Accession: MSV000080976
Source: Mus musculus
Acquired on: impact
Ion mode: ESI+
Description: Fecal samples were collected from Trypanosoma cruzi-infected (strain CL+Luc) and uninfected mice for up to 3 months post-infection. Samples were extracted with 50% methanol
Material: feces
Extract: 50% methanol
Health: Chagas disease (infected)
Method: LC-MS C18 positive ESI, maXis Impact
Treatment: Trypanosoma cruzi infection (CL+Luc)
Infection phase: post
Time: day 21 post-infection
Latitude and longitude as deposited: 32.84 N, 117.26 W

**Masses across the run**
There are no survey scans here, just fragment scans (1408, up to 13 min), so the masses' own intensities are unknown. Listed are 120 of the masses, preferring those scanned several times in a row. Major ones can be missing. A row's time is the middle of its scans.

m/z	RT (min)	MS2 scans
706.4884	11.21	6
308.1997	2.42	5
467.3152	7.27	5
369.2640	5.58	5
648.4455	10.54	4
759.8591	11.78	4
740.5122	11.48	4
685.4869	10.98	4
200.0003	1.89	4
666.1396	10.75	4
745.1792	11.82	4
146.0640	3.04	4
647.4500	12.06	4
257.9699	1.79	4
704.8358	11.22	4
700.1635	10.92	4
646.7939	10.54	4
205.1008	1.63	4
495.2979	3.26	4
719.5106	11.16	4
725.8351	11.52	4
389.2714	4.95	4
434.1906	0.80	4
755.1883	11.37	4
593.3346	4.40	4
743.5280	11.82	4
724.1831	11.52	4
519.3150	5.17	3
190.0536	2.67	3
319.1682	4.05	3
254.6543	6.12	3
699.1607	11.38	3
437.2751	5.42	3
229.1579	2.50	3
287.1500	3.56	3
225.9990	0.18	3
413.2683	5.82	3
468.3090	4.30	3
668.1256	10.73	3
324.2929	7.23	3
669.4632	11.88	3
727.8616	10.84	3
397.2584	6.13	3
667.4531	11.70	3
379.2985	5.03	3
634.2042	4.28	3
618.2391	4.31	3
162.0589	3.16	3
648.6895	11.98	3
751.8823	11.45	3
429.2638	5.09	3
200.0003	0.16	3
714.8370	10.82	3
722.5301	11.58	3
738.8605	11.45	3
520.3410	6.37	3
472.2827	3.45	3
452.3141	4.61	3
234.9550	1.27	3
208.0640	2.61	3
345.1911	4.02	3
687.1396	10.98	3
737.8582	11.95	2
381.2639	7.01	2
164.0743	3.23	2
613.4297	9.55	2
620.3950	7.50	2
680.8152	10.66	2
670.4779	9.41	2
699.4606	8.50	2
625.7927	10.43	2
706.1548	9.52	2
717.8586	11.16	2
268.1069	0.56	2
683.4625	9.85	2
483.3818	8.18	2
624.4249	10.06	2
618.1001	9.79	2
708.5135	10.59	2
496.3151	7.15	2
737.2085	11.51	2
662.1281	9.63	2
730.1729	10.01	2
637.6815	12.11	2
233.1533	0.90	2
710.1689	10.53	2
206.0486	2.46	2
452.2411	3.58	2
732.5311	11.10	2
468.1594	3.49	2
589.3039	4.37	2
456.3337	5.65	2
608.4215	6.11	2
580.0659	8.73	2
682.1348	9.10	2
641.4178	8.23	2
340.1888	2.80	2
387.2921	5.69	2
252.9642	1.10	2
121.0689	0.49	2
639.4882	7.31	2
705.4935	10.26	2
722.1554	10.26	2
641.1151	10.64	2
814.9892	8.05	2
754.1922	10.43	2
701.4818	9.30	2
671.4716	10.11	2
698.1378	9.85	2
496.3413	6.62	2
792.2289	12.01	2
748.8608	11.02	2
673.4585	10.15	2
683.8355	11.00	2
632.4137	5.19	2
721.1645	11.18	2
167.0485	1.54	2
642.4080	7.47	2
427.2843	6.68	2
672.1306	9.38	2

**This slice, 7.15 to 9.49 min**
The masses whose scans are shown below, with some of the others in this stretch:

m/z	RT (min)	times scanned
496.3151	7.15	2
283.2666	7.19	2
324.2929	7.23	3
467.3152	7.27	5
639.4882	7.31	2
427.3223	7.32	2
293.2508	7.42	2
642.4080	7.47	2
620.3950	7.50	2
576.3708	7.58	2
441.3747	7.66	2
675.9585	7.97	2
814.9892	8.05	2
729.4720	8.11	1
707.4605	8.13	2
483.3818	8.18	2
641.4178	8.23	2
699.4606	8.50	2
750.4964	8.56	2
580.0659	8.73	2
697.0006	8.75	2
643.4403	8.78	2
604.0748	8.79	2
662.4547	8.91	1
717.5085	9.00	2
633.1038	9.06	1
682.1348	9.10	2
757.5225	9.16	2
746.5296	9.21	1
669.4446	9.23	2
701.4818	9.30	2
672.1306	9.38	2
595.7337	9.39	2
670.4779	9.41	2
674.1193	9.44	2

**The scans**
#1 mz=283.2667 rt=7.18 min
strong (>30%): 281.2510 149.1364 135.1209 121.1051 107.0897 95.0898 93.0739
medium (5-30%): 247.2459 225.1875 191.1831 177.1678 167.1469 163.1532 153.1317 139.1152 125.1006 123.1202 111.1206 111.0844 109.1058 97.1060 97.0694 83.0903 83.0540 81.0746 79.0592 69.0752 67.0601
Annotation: Tentative composition C18H35O2+. Some main peaks are unassigned, so the spectrum may be mixed.

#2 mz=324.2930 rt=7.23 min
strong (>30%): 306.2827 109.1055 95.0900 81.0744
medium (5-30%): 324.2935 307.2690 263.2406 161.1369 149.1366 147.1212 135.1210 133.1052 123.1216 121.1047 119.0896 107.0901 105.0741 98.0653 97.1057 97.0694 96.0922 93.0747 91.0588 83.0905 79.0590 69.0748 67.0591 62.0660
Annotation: The ion is C20H38NO2+. A better scan would help confirm this. Some main peaks are unassigned, so the spectrum may be mixed.

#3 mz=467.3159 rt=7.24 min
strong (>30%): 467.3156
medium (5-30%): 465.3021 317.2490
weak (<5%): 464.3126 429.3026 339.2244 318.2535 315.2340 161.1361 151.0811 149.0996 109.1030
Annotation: Tentative composition C28H44NaO4+. A better scan would help confirm this.
Fragment ions:
- 467.3156 = C28H44NaO4+ precursor
- 109.1030 = C8H13+

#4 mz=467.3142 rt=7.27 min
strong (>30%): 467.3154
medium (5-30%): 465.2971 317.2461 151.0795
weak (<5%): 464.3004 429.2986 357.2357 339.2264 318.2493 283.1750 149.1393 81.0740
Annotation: Tentative composition C28H44NaO4+. A better scan would help confirm this.

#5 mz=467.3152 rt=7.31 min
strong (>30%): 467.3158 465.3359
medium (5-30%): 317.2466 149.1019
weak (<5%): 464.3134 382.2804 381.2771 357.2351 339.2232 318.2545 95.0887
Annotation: Tentative composition C28H44NaO4+. A better scan would help confirm this.

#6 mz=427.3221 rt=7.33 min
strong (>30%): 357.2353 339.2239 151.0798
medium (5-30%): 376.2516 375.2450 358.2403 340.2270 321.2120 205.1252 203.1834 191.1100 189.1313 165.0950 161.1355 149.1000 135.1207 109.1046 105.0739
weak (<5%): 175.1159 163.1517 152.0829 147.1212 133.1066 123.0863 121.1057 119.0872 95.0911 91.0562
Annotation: Tentative composition C28H43O3+. Some main peaks are unassigned, so the spectrum may be mixed.

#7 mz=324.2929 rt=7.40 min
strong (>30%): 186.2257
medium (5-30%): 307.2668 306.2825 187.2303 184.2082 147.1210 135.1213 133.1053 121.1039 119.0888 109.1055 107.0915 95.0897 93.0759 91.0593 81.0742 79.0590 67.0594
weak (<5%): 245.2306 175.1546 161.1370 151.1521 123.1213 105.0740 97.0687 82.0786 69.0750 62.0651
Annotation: The ion is C20H38NO2+. Some main peaks are unassigned, so the spectrum may be mixed.

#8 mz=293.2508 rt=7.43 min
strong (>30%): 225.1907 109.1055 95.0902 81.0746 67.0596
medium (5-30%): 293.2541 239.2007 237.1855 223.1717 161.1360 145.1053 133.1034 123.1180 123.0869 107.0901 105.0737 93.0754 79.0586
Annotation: The ion is C19H33O2+. A better scan would help confirm this. Some main peaks are unassigned, so the spectrum may be mixed.

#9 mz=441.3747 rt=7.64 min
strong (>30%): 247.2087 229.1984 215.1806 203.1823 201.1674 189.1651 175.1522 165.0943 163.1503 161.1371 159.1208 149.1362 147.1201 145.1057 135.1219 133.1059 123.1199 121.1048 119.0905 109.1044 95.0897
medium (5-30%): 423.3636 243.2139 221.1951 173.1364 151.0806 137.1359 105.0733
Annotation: The ion is C30H49O2+. A better scan would help confirm this. Some main peaks are unassigned, so the spectrum may be mixed.

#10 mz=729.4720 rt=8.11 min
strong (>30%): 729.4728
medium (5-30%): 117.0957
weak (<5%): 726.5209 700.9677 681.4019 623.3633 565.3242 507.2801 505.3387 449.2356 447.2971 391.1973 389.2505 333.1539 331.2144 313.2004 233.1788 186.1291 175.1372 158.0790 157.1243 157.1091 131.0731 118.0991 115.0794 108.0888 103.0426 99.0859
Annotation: No formula scored well. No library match.

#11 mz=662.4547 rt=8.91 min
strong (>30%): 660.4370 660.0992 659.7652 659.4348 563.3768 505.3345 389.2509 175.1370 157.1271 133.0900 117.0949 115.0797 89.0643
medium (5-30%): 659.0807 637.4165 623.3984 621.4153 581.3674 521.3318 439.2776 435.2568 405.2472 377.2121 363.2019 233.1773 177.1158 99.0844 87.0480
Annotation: Tentative composition C34H64NO11+. This spectrum alone may not be enough to confirm it.

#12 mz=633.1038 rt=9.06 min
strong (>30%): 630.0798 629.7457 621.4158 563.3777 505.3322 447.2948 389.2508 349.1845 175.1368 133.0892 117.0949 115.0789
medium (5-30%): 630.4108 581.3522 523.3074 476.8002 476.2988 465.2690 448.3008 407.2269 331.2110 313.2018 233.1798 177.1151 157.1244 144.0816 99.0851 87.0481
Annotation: No formula scored well. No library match.

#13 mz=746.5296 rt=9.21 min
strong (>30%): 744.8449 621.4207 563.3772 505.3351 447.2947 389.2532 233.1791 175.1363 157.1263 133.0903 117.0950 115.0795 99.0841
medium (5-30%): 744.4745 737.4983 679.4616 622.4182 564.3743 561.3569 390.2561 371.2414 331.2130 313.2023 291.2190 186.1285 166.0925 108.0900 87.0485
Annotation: Tentative composition C36H76NO14+. This spectrum alone may not be enough to confirm it.

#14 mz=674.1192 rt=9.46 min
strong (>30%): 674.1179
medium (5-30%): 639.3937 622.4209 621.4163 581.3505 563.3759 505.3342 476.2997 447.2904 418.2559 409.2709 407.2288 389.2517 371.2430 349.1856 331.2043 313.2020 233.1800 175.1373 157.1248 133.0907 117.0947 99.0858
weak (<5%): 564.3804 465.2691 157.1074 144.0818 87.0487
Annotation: No formula scored well. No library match.

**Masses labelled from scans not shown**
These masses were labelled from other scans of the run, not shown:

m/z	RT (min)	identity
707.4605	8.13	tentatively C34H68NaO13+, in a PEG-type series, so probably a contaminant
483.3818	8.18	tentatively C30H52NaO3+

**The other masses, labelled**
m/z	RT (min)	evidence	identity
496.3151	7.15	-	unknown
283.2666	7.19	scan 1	tentatively C18H35O2+ (the spectrum may be mixed)
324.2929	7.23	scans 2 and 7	probably C20H38NO2+ (the spectrum may be mixed)
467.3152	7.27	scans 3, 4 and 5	tentatively C28H44NaO4+
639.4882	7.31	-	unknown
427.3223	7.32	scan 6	tentatively C28H43O3+ (the spectrum may be mixed)
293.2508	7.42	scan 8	probably C19H33O2+ (the spectrum may be mixed)
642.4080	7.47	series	likely an ethoxylated polymer, one of a series 44.026 Da apart in neutral mass
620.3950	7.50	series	likely an ethoxylated polymer, one of a series 44.026 Da apart in neutral mass
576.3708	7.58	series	likely an ethoxylated polymer, one of a series 44.026 Da apart in neutral mass
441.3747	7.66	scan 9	probably C30H49O2+ (the spectrum may be mixed)
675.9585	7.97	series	likely an ethoxylated polymer, one of a series 44.026 Da apart in neutral mass
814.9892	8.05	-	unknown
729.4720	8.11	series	likely an ethoxylated polymer, one of a series 44.026 Da apart in neutral mass
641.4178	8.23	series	likely an ethoxylated polymer, one of a series 44.026 Da apart in neutral mass
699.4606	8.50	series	likely an ethoxylated polymer, one of a series 44.026 Da apart in neutral mass
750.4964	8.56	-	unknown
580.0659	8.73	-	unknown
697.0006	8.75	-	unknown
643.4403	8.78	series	likely an ethoxylated polymer, one of a series 44.026 Da apart in neutral mass
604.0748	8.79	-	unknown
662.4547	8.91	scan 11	tentatively C34H64NO11+
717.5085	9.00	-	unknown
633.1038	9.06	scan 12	unknown
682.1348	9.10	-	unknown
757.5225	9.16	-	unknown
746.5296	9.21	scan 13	tentatively C36H76NO14+
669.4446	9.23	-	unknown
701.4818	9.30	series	likely an ethoxylated polymer, one of a series 44.026 Da apart in neutral mass
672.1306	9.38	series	likely an ethoxylated polymer, one of a series 44.026 Da apart in neutral mass
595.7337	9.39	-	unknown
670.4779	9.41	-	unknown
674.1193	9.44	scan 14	unknown